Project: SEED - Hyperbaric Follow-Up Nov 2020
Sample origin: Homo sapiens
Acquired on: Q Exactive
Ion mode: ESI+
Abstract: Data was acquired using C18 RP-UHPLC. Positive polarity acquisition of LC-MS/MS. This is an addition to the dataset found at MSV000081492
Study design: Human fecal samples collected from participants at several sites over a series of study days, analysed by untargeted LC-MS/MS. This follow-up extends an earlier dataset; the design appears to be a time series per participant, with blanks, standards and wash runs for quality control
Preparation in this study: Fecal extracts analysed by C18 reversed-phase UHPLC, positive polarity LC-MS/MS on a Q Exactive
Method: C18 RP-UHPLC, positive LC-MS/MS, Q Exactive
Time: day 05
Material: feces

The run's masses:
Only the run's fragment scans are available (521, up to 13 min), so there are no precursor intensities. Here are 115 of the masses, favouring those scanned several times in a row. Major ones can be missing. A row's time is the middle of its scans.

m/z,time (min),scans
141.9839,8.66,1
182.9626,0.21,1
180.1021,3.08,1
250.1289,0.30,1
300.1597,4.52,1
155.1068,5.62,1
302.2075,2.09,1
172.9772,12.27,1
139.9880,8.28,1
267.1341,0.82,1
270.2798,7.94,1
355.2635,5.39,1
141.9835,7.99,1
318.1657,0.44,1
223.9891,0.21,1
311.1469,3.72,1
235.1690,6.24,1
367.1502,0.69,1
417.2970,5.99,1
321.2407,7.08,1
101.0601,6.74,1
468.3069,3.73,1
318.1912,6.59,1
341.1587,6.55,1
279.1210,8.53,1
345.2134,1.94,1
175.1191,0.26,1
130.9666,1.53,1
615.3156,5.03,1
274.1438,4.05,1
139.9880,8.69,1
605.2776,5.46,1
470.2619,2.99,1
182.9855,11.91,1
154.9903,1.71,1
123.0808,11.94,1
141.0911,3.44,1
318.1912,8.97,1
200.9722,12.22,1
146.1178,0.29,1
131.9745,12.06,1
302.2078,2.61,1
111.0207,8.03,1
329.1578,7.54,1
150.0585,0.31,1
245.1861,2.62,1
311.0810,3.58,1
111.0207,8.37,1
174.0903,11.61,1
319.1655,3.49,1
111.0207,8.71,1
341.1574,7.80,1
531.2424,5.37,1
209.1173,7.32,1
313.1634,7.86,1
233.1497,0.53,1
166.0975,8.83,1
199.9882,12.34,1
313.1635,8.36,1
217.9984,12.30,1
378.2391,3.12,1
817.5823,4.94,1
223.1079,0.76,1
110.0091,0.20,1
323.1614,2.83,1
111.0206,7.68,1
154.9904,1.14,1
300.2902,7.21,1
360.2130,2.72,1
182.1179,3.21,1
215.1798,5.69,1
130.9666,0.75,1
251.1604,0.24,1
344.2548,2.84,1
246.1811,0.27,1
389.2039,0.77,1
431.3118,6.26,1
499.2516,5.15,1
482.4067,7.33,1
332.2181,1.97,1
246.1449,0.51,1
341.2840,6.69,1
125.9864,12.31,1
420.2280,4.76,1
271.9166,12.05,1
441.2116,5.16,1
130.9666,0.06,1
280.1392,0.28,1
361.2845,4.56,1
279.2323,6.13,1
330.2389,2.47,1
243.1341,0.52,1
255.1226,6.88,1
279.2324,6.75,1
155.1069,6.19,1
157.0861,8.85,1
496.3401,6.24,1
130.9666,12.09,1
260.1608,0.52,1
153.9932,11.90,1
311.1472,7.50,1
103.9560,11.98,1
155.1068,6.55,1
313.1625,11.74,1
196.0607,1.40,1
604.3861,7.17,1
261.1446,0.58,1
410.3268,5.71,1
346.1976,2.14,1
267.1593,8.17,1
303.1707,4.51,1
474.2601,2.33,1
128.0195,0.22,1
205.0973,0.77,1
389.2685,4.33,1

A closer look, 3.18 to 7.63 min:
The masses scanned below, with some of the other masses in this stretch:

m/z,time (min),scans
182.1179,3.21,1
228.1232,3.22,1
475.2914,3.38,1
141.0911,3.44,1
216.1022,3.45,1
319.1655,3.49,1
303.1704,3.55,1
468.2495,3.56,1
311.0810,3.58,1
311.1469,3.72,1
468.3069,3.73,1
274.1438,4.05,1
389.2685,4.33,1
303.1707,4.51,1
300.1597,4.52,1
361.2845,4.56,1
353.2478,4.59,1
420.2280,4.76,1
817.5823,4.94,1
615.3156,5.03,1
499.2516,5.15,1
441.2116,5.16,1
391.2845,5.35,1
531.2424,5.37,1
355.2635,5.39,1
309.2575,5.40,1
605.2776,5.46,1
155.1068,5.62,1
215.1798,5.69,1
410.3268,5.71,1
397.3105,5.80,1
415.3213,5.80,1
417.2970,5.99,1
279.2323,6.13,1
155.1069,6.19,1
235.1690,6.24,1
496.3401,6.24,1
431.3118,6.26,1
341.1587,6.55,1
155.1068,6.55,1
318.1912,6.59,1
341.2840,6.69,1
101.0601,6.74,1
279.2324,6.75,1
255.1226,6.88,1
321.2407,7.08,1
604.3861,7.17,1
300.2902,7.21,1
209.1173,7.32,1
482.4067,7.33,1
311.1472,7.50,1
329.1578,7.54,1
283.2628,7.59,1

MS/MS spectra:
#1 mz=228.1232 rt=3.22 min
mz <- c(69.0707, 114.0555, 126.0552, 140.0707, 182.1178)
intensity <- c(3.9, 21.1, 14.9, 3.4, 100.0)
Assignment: C11H18NO4+; most likely C11H17NO4 as [M+H]+. No structure assigned. Class: Carboxylic acids and derivatives.
Peak assignments:
114.0555 C5H8NO2+ loss of C6H10O2
126.0552 C6H8NO2+ loss of C5H10O2
182.1178 C10H16NO2+ loss of CH2O2
Ranked candidates for C11H17NO4 [M+H]+:
2-(2,6-dioxopiperidin-1-yl)-4-methylpentanoic acid, CC(C)CC(C(=O)O)N1C(=O)CCCC1=O: 15%
2-(2,6-dioxopiperidin-1-yl)-3-methylpentanoic acid, CCC(C)C(C(=O)O)N1C(=O)CCCC1=O: 14%
2-(2,6-dioxopiperidin-1-yl)hexanoic acid, CCCCC(C(=O)O)N1C(=O)CCCC1=O: 8%
none of these: 63%

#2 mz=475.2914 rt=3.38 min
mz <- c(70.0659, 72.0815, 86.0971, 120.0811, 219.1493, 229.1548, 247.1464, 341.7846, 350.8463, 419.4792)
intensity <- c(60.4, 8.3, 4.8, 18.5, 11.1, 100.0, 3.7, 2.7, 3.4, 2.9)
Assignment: C25H39N4O5+; most likely C25H38N4O5 as [M+H]+. No structure assigned.
Peak assignments:
70.0659 C4H8N+
72.0815 C4H10N+
86.0971 C5H12N+
120.0811 C8H10N+
219.1493 C13H19N2O+
229.1548 C11H21N2O3+
Ranked candidates for C25H38N4O5 [M+H]+:
CCC(C)C(NC(=O)C1CCCN1C(=O)C(Cc1ccccc1)NC(=O)C(N)C(C)C)C(=O)O (in silico): 8%
CC(C)CC(NC(=O)C1CCCN1C(=O)C(Cc1ccccc1)NC(=O)C(N)C(C)C)C(=O)O (in silico): 7%
none of these: 85%

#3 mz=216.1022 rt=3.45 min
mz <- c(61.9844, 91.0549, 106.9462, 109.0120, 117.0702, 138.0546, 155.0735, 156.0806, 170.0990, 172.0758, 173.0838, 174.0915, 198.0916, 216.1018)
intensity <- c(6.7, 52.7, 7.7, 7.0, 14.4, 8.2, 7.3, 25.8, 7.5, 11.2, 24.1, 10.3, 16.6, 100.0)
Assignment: Composition C13H14NO2+; not identified further.
Peak assignments:
91.0549 C7H7+ loss of C6H7NO2
117.0702 C9H9+ loss of C4H5NO2
138.0546 C7H8NO2+ loss of C6H6
155.0735 C11H9N+•
156.0806 C11H10N+ loss of C2H4O2
172.0758 C11H10NO+ loss of C2H4O
173.0838 C11H11NO+•
174.0915 C11H12NO+ loss of C2H2O
198.0916 C13H12NO+ loss of H2O
216.1018 C13H14NO2+ precursor

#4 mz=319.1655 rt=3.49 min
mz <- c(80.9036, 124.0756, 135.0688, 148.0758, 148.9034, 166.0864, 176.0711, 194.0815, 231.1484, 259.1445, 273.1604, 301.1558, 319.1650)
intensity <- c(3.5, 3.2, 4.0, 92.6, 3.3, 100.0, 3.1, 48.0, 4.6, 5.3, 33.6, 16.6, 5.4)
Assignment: C17H23N2O4+; most likely C17H22N2O4 as [M+H]+. No structure assigned.
Peak assignments:
148.0758 C9H10NO+ loss of C8H13NO3
166.0864 C9H12NO2+ loss of C8H11NO2
194.0815 C10H12NO3+ loss of C7H11NO
259.1445 C15H19N2O2+ loss of C2H4O2
273.1604 C16H21N2O2+ loss of CH2O2
301.1558 C17H21N2O3+ loss of H2O
319.1650 C17H23N2O4+ precursor

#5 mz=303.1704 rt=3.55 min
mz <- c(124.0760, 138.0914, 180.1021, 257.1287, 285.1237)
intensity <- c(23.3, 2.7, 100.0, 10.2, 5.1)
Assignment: Ion formula probably C17H23N2O3+.
Peak assignments:
124.0760 C7H10NO+ loss of C10H13NO2
180.1021 C10H14NO2+ loss of C7H9NO
257.1287 C15H17N2O2+ loss of C2H6O

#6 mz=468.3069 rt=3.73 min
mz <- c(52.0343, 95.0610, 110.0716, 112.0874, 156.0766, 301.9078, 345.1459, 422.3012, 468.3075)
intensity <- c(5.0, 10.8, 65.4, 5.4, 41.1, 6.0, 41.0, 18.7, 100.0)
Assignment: C24H42N3O6+; most likely C24H41N3O6 as [M+H]+. No structure assigned.
Peak assignments:
95.0610 C5H7N2+
110.0716 C5H8N3+
112.0874 C5H10N3+
156.0766 C6H10N3O2+
422.3012 C23H40N3O4+ loss of CH2O2
468.3075 C24H42N3O6+ precursor

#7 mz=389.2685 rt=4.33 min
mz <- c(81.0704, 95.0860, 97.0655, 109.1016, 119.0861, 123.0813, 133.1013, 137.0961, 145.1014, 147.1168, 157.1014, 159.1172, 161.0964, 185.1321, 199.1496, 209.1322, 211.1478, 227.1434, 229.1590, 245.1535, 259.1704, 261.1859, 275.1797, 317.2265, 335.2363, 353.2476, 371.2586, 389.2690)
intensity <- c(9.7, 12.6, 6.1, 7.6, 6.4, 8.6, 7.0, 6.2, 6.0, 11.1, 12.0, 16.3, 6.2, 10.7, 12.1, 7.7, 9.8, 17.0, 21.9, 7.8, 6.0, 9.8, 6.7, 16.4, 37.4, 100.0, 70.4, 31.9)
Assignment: Composition C24H37O4+; not identified further. Class: Steroids and steroid derivatives.
Peak assignments:
81.0704 C6H9+
95.0860 C7H11+
97.0655 C6H9O+
109.1016 C8H13+
119.0861 C9H11+
123.0813 C8H11O+
133.1013 C10H13+
137.0961 C9H13O+
145.1014 C11H13+
147.1168 C11H15+
157.1014 C12H13+
159.1172 C12H15+
161.0964 C11H13O+
185.1321 C14H17+
199.1496 C15H19+ loss of C9H18O4
209.1322 C16H17+
211.1478 C16H19+ loss of C8H18O4
227.1434 C16H19O+ loss of C8H18O3
229.1590 C16H21O+ loss of C8H16O3
245.1535 C16H21O2+ loss of C8H16O2
259.1704 C17H23O2+ loss of C7H14O2
261.1859 C17H25O2+ loss of C7H12O2
275.1797 C21H23+
317.2265 C24H29+
353.2476 C24H33O2+ loss of 2 H2O
371.2586 C24H35O3+ loss of H2O
389.2690 C24H37O4+ precursor
Ranked candidates:
9(11),(5beta)-Cholenic acid-3alpha-ol-12-one, CC(CCC(=O)O)C1CCC2C3CCC4CC(O)CCC4(C)C3=CC(=O)C12C as [M+H]+: 6%
3beta,7alpha,12alpha-Trihydroxychol-5-en-24-oic Acid, CC(CCC(=O)O)C1CCC2C3C(O)C=C4CC(O)CCC4(C)C3CC(O)C12C as [M+H-H2O]+: 5%
none of these: 89%

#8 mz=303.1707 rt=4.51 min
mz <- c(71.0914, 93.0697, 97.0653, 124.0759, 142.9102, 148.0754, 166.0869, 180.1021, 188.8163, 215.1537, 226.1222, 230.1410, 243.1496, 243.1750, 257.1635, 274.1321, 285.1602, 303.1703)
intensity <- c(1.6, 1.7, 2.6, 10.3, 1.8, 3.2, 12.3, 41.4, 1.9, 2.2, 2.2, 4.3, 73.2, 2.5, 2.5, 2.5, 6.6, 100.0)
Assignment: C17H23N2O3+; most likely C17H22N2O3 as [M+H]+. No structure assigned.
Peak assignments:
124.0759 C7H10NO+ loss of C10H13NO2
148.0754 C9H10NO+ loss of C8H13NO2
166.0869 C9H12NO2+ loss of C8H11NO
180.1021 C10H14NO2+ loss of C7H9NO
243.1496 C15H19N2O+ loss of C2H4O2
285.1602 C17H21N2O2+ loss of H2O
303.1703 C17H23N2O3+ precursor
Ranked candidates for C17H22N2O3 [M+H]+:
CCC1=C(C)C(=O)NC1=Cc1[nH]c(C)c(CCC(=O)O)c1C: 17%
CCC1=C(C)C(=O)NC1=Cc1[nH]c(C)c(CC(=O)OC)c1C: 4%
C=CC1=C(C)C(Cc2[nH]cc(CCC(=O)OC)c2C)NC1=O: 4%
none of these: 75%

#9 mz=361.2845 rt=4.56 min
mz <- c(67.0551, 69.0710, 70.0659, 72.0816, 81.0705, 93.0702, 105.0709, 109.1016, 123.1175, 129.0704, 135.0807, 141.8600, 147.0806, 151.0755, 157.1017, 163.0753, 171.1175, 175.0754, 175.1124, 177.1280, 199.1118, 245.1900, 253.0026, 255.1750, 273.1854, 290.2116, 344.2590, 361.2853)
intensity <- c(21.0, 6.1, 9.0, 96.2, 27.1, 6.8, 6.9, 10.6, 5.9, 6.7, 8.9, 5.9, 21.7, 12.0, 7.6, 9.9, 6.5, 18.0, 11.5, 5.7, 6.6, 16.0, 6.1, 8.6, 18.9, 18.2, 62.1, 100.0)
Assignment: Composition C22H37N2O2+; not identified further.
Peak assignments:
67.0551 C5H7+
69.0710 C5H9+
70.0659 C4H8N+
72.0816 C4H10N+
81.0705 C6H9+
93.0702 C7H9+
105.0709 C8H9+
109.1016 C8H13+
123.1175 C9H15+
129.0704 C10H9+
135.0807 C9H11O+
147.0806 C10H11O+
151.0755 C9H11O2+
157.1017 C12H13+
163.0753 C10H11O2+ loss of C12H26N2
171.1175 C13H15+ loss of C9H22N2O2
175.0754 C11H11O2+ loss of C11H26N2
175.1124 C12H15O+ loss of C10H22N2O
177.1280 C12H17O+ loss of C10H20N2O
245.1900 C17H25O+ loss of C5H12N2O
273.1854 C18H25O2+ loss of C4H12N2
290.2116 C18H28NO2+ loss of C4H9N
344.2590 C22H34NO2+ loss of NH3
361.2853 C22H37N2O2+ precursor

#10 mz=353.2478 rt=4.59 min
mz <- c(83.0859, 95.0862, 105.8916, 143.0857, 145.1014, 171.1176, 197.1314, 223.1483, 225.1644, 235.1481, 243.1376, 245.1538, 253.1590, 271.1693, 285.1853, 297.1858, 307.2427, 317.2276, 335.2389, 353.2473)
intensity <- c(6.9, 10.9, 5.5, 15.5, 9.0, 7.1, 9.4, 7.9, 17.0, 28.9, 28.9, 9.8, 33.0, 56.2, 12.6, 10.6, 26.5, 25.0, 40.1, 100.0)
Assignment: Composition C24H33O2+; not identified further.
Peak assignments:
83.0859 C6H11+
95.0862 C7H11+
143.0857 C11H11+
145.1014 C11H13+
171.1176 C13H15+ loss of C11H18O2
223.1483 C17H19+ loss of C7H14O2
225.1644 C17H21+ loss of C7H12O2
235.1481 C18H19+ loss of C6H14O2
243.1376 C16H19O2+ loss of C8H14
245.1538 C16H21O2+ loss of C8H12
253.1590 C18H21O+ loss of C6H12O
271.1693 C18H23O2+ loss of C6H10
285.1853 C19H25O2+ loss of C5H8
297.1858 C20H25O2+ loss of C4H8
307.2427 C23H31+ loss of CH2O2
317.2276 C24H29+ loss of 2 H2O
353.2473 C24H33O2+ precursor

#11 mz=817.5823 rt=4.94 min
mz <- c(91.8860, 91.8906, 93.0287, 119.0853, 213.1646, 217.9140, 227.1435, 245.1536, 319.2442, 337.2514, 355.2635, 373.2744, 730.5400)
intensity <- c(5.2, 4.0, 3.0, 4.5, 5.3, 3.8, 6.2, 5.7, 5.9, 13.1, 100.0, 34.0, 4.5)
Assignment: Composition C48H81O10+; not identified further.
Peak assignments:
119.0853 C9H11+
213.1646 C16H21+
227.1435 C16H19O+
245.1536 C16H21O2+
355.2635 C24H35O2+
373.2744 C24H37O3+

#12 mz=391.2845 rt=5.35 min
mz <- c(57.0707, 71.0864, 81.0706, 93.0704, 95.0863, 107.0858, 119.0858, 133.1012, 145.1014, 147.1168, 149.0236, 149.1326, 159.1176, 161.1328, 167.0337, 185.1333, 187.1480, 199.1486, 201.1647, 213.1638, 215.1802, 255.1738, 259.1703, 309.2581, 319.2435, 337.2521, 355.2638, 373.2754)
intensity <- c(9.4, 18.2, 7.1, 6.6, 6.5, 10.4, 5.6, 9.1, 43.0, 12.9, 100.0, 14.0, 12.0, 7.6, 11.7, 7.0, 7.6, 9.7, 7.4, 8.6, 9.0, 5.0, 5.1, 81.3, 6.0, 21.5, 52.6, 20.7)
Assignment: Level 3: C24H38O4 | [M+H]+ | 12-Ketolithocholic acid or isomer | CC(CCC(=O)O)C1CCC2C3CCC4CC(O)CCC4(C)C3CC(=O)C12C.
Peak assignments:
81.0706 C6H9+
95.0863 C7H11+
107.0858 C8H11+
119.0858 C9H11+
133.1012 C10H13+
145.1014 C11H13+
147.1168 C11H15+
149.0236 C8H5O3+
149.1326 C11H17+
159.1176 C12H15+
161.1328 C12H17+
167.0337 C8H7O4+
199.1486 C15H19+ loss of C9H20O4
201.1647 C15H21+ loss of C9H18O4
213.1638 C16H21+ loss of C8H18O4
215.1802 C16H23+ loss of C8H16O4
259.1703 C17H23O2+ loss of C7H16O2
309.2581 C23H33+
319.2435 C24H31+
355.2638 C24H35O2+ loss of 2 H2O
373.2754 C24H37O3+ loss of H2O

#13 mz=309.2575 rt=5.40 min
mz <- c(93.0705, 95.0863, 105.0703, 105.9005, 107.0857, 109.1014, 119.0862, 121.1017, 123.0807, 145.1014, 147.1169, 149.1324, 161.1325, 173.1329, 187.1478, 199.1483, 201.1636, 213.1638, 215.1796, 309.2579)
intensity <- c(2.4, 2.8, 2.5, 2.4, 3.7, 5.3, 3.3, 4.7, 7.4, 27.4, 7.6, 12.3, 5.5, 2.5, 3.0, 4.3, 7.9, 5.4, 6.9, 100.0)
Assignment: Composition C23H33+; not identified further. Possibly formed in the source.
Peak assignments:
93.0705 C7H9+
95.0863 C7H11+
105.0703 C8H9+
107.0857 C8H11+
109.1014 C8H13+
119.0862 C9H11+ loss of C14H22
121.1017 C9H13+ loss of C14H20
145.1014 C11H13+ loss of C12H20
147.1169 C11H15+ loss of C12H18
149.1324 C11H17+ loss of C12H16
161.1325 C12H17+ loss of C11H16
173.1329 C13H17+ loss of C10H16
187.1478 C14H19+ loss of C9H14
199.1483 C15H19+ loss of C8H14
201.1636 C15H21+ loss of C8H12
213.1638 C16H21+ loss of C7H12
215.1796 C16H23+ loss of C7H10
309.2579 C23H33+ precursor

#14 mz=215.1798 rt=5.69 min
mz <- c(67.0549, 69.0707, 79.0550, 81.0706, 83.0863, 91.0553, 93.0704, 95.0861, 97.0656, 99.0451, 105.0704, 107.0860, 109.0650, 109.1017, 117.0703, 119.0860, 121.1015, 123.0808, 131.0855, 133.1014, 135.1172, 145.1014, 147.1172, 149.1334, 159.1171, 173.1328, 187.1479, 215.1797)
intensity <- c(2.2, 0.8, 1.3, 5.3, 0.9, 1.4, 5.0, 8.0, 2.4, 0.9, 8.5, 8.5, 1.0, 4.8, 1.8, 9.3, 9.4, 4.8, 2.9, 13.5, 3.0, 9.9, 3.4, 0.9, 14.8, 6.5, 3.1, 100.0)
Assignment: Composition C16H23+; not identified further.
Peak assignments:
67.0549 C5H7+ loss of C11H16
69.0707 C5H9+ loss of C11H14
79.0550 C6H7+ loss of C10H16
81.0706 C6H9+ loss of C10H14
83.0863 C6H11+ loss of C10H12
91.0553 C7H7+ loss of C9H16
93.0704 C7H9+ loss of C9H14
95.0861 C7H11+ loss of C9H12
105.0704 C8H9+ loss of C8H14
107.0860 C8H11+ loss of C8H12
109.1017 C8H13+ loss of C8H10
117.0703 C9H9+ loss of C7H14
119.0860 C9H11+ loss of C7H12
121.1015 C9H13+ loss of C7H10
131.0855 C10H11+ loss of C6H12
133.1014 C10H13+ loss of C6H10
135.1172 C10H15+ loss of C6H8
145.1014 C11H13+ loss of C5H10
147.1172 C11H15+ loss of C5H8
149.1334 C11H17+ loss of C5H6
159.1171 C12H15+ loss of C4H8
173.1328 C13H17+ loss of C3H6
187.1479 C14H19+ loss of C2H4
215.1797 C16H23+ precursor

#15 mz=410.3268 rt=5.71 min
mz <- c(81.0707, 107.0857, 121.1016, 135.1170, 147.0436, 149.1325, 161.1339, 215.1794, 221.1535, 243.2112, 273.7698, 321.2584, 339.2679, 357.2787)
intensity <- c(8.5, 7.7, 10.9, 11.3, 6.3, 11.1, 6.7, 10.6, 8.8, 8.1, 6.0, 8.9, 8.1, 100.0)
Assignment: ChenoDeoxyCholic acid, CC(CCC(=O)O)C1CCC2C3C(O)CC4CC(O)CCC4(C)C3CCC12C or a close isomer (C24H40O4, [M+NH4]+). Class: Steroids and steroid derivatives.
Peak assignments:
81.0707 C6H9+
107.0857 C8H11+
121.1016 C9H13+
135.1170 C10H15+
147.0436 C9H7O2+
149.1325 C11H17+
215.1794 C16H23+
221.1535 C14H21O2+ loss of C10H23NO2
321.2584 C24H33+
357.2787 C24H37O2+ loss of 2 H2O + NH3

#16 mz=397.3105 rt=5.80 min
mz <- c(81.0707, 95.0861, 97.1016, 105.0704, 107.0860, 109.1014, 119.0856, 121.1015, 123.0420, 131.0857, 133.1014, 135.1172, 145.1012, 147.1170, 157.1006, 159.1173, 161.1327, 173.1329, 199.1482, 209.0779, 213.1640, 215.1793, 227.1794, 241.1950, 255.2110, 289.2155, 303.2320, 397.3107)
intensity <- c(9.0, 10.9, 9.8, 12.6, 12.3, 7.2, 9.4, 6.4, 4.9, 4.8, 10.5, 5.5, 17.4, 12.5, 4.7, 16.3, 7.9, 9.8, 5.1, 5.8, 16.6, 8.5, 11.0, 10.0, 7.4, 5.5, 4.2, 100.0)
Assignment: Composition C27H41O2+; not identified further.
Peak assignments:
81.0707 C6H9+
95.0861 C7H11+
97.1016 C7H13+
105.0704 C8H9+
107.0860 C8H11+
109.1014 C8H13+
119.0856 C9H11+
121.1015 C9H13+
131.0857 C10H11+
133.1014 C10H13+
135.1172 C10H15+
145.1012 C11H13+
147.1170 C11H15+
157.1006 C12H13+
159.1173 C12H15+
161.1327 C12H17+
173.1329 C13H17+
199.1482 C15H19+ loss of C12H22O2
213.1640 C16H21+ loss of C11H20O2
215.1793 C16H23+ loss of C11H18O2
227.1794 C17H23+ loss of C10H18O2
241.1950 C18H25+ loss of C9H16O2
255.2110 C19H27+ loss of C8H14O2
303.2320 C20H31O2+ loss of C7H10
397.3107 C27H41O2+ precursor

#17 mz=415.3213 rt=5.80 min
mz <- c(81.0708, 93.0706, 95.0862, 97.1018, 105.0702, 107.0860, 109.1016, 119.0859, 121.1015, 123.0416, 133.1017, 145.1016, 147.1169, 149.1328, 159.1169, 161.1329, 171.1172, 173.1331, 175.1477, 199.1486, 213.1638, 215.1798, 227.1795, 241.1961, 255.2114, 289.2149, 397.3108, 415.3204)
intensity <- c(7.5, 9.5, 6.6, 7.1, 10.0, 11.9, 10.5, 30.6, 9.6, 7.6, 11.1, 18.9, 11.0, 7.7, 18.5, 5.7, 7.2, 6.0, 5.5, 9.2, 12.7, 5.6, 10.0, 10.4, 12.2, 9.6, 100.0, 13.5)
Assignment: Composition C27H43O3+; not identified further.
Peak assignments:
81.0708 C6H9+
93.0706 C7H9+
95.0862 C7H11+
97.1018 C7H13+
105.0702 C8H9+
107.0860 C8H11+
109.1016 C8H13+
119.0859 C9H11+
121.1015 C9H13+
133.1017 C10H13+
145.1016 C11H13+
147.1169 C11H15+
149.1328 C11H17+
159.1169 C12H15+
161.1329 C12H17+
171.1172 C13H15+
173.1331 C13H17+
175.1477 C13H19+
199.1486 C15H19+
213.1638 C16H21+
215.1798 C16H23+
227.1795 C17H23+ loss of C10H20O3
241.1961 C18H25+ loss of C9H18O3
255.2114 C19H27+ loss of C8H16O3
397.3108 C27H41O2+ loss of H2O
415.3204 C27H43O3+ precursor

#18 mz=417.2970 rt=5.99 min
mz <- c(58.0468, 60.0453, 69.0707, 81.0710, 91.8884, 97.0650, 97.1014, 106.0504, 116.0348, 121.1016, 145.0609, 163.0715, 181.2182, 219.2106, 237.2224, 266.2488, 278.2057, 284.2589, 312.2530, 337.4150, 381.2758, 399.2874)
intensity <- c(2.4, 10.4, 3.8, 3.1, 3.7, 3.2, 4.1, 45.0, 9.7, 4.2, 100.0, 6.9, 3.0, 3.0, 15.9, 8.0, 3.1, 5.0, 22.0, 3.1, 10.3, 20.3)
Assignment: C21H41N2O6+; most likely C21H40N2O6 as [M+H]+. No structure assigned.
Peak assignments:
60.0453 C2H6NO+
97.1014 C7H13+
106.0504 C3H8NO3+
116.0348 C4H6NO3+
121.1016 C9H13+
145.0609 C5H9N2O3+
163.0715 C5H11N2O4+
237.2224 C16H29O+ loss of C5H12N2O5
266.2488 C17H32NO+ loss of C4H9NO5
284.2589 C17H34NO2+ loss of C4H7NO4
381.2758 C21H37N2O4+ loss of 2 H2O
399.2874 C21H39N2O5+ loss of H2O
Ranked candidates for C21H40N2O6 [M+H]+:
CCCCCCCCCCCCCC(O)CC(=O)NCC(=O)NC(CO)C(=O)O (in silico): 15%
CC(C)CCCCCCCCCCC(O)CC(=O)NCC(=O)NC(CO)C(=O)O (in silico): 6%
none of these: 79%

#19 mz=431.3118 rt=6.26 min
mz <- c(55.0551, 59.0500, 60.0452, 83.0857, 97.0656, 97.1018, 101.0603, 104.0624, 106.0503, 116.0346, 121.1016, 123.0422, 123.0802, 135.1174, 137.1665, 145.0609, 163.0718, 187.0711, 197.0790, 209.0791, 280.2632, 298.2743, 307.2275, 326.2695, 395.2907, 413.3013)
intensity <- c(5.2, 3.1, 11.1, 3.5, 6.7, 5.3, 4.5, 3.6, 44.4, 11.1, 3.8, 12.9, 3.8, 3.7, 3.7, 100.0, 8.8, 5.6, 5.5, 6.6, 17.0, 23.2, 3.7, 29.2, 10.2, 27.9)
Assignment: C22H43N2O6+; most likely C22H42N2O6 as [M+H]+. No structure assigned.
Peak assignments:
55.0551 C4H7+
60.0452 C2H6NO+
97.0656 C6H9O+
97.1018 C7H13+
101.0603 C5H9O2+
106.0503 C3H8NO3+
116.0346 C4H6NO3+
145.0609 C5H9N2O3+
163.0718 C5H11N2O4+
187.0711 C7H11N2O4+
298.2743 C18H36NO2+ loss of C4H7NO4
326.2695 C19H36NO3+ loss of C3H7NO3
395.2907 C22H39N2O4+ loss of 2 H2O
413.3013 C22H41N2O5+ loss of H2O

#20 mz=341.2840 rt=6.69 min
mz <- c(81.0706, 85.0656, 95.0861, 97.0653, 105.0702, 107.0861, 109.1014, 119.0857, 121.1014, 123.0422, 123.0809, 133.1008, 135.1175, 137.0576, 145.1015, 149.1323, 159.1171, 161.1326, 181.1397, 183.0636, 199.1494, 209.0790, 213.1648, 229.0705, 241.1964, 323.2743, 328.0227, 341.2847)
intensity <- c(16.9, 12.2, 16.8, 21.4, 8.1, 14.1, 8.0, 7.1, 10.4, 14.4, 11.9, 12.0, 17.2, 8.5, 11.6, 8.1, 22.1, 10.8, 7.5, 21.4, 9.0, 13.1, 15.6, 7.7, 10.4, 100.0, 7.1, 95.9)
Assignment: Composition C24H37O+; not identified further. Class: Steroids and steroid derivatives.
Peak assignments:
81.0706 C6H9+
85.0656 C5H9O+
95.0861 C7H11+
97.0653 C6H9O+
105.0702 C8H9+
107.0861 C8H11+
109.1014 C8H13+
119.0857 C9H11+
121.1014 C9H13+
123.0809 C8H11O+
133.1008 C10H13+
135.1175 C10H15+
145.1015 C11H13+ loss of C13H24O
149.1323 C11H17+ loss of C13H20O
159.1171 C12H15+ loss of C12H22O
161.1326 C12H17+ loss of C12H20O
199.1494 C15H19+ loss of C9H18O
213.1648 C16H21+ loss of C8H16O
241.1964 C18H25+ loss of C6H12O
323.2743 C24H35+ loss of H2O
341.2847 C24H37O+ precursor

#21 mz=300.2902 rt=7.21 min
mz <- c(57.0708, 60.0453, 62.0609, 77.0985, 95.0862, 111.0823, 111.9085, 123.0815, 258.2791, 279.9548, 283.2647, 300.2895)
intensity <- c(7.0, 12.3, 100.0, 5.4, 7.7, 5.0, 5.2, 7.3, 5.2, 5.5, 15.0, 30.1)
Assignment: Fragments are those of a N-acylethanolamine. Mass fits NAE 16:0, C18H37NO2, as [M+H]+.
Peak assignments:
57.0708 C4H9+
60.0453 C2H6NO+
62.0609 C2H8NO+
95.0862 C7H11+
123.0815 C8H11O+
258.2791 C16H36NO+ loss of C2H2O
283.2647 C18H35O2+ loss of NH3
300.2895 C18H38NO2+ precursor

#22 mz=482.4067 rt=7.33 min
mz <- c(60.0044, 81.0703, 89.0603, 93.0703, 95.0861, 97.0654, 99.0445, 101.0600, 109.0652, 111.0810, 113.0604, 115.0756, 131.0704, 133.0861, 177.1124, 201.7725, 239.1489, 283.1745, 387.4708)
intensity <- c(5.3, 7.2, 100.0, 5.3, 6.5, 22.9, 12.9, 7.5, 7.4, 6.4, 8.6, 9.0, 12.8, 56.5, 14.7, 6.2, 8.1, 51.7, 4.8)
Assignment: C25H56NO7+; most likely C25H52O7 as [M+NH4]+. No structure assigned.
Peak assignments:
81.0703 C6H9+
93.0703 C7H9+
95.0861 C7H11+
97.0654 C6H9O+
99.0445 C5H7O2+
101.0600 C5H9O2+
109.0652 C7H9O+
111.0810 C7H11O+
113.0604 C6H9O2+
115.0756 C6H11O2+
131.0704 C6H11O3+
239.1489 C10H23O6+
Ranked candidates for C25H52O7 [M+NH4]+:
CCCCCCCCCCCCCOCCOCCOCCOCCOCCOCCO: 50%
none of these: 50%

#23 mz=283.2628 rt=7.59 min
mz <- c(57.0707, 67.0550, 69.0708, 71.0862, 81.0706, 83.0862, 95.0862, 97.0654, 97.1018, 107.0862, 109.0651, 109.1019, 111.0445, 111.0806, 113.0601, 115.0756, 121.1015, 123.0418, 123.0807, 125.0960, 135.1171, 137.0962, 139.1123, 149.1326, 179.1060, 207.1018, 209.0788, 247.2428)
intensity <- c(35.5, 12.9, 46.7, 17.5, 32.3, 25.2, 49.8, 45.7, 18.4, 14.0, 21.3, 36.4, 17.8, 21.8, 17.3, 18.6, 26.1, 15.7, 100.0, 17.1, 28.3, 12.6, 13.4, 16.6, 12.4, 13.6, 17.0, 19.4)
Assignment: C18H35O2+; most likely C18H34O2 as [M+H]+. No structure assigned.
Peak assignments:
57.0707 C4H9+
67.0550 C5H7+
69.0708 C5H9+
71.0862 C5H11+
81.0706 C6H9+
83.0862 C6H11+
95.0862 C7H11+ loss of C11H24O2
97.0654 C6H9O+ loss of C12H26O
97.1018 C7H13+ loss of C11H22O2
107.0862 C8H11+
109.0651 C7H9O+
109.1019 C8H13+ loss of C10H22O2
111.0806 C7H11O+ loss of C11H24O
113.0601 C6H9O2+ loss of C12H26
115.0756 C6H11O2+ loss of C12H24
121.1015 C9H13+
123.0807 C8H11O+
125.0960 C8H13O+ loss of C10H22O
135.1171 C10H15+
137.0962 C9H13O+
139.1123 C9H15O+ loss of C9H20O
149.1326 C11H17+
247.2428 C18H31+ loss of 2 H2O

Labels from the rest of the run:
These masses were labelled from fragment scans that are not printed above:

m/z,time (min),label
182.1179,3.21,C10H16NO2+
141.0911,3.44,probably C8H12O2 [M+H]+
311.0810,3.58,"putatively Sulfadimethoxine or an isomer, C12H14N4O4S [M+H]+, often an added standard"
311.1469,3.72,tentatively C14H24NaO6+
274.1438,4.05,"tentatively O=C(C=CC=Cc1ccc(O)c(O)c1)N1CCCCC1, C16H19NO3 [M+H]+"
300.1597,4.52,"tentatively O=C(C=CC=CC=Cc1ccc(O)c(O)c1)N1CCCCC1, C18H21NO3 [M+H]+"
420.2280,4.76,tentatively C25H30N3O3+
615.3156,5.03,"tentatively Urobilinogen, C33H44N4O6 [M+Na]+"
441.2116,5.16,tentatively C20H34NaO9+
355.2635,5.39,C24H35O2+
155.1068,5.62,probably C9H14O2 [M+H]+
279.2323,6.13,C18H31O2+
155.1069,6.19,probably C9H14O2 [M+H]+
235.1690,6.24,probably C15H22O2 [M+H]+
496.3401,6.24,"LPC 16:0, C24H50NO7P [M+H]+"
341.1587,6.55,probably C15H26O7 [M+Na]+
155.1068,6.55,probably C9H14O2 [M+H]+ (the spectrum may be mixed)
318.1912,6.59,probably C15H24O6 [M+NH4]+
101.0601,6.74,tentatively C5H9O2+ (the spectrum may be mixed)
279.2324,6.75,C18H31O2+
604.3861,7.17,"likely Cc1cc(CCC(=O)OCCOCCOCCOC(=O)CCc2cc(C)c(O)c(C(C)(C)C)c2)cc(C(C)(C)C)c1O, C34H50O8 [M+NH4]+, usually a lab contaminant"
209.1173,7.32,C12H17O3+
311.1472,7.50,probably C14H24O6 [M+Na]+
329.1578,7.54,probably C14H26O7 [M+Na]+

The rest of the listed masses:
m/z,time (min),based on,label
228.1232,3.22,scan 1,probably C11H17NO4 [M+H]+
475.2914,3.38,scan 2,probably C25H38N4O5 [M+H]+
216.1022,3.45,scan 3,C13H14NO2+
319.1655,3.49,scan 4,probably C17H22N2O4 [M+H]+
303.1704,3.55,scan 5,tentatively C17H23N2O3+
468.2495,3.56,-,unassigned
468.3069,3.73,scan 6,probably C24H41N3O6 [M+H]+
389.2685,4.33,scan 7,C24H37O4+
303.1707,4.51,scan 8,probably C17H22N2O3 [M+H]+
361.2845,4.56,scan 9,C22H37N2O2+
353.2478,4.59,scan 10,C24H33O2+
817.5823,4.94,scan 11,C48H81O10+
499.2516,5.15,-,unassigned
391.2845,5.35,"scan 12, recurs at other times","tentatively 12-Ketolithocholic acid or an isomer, C24H38O4 [M+H]+ (perhaps background, or a peak's tail)"
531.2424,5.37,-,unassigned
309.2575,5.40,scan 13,probably C23H33+
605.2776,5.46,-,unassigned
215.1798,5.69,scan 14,C16H23+
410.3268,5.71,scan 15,"ChenoDeoxyCholic acid or an isomer, C24H40O4 [M+NH4]+"
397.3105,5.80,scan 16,C27H41O2+
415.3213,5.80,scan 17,C27H43O3+
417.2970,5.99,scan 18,probably C21H40N2O6 [M+H]+
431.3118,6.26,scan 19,probably C22H42N2O6 [M+H]+
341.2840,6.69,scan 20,C24H37O+
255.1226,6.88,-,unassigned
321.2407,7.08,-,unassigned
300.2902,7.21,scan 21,"NAE 16:0, C18H37NO2 [M+H]+"
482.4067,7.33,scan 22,probably C25H52O7 [M+NH4]+
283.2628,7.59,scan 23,probably C18H34O2 [M+H]+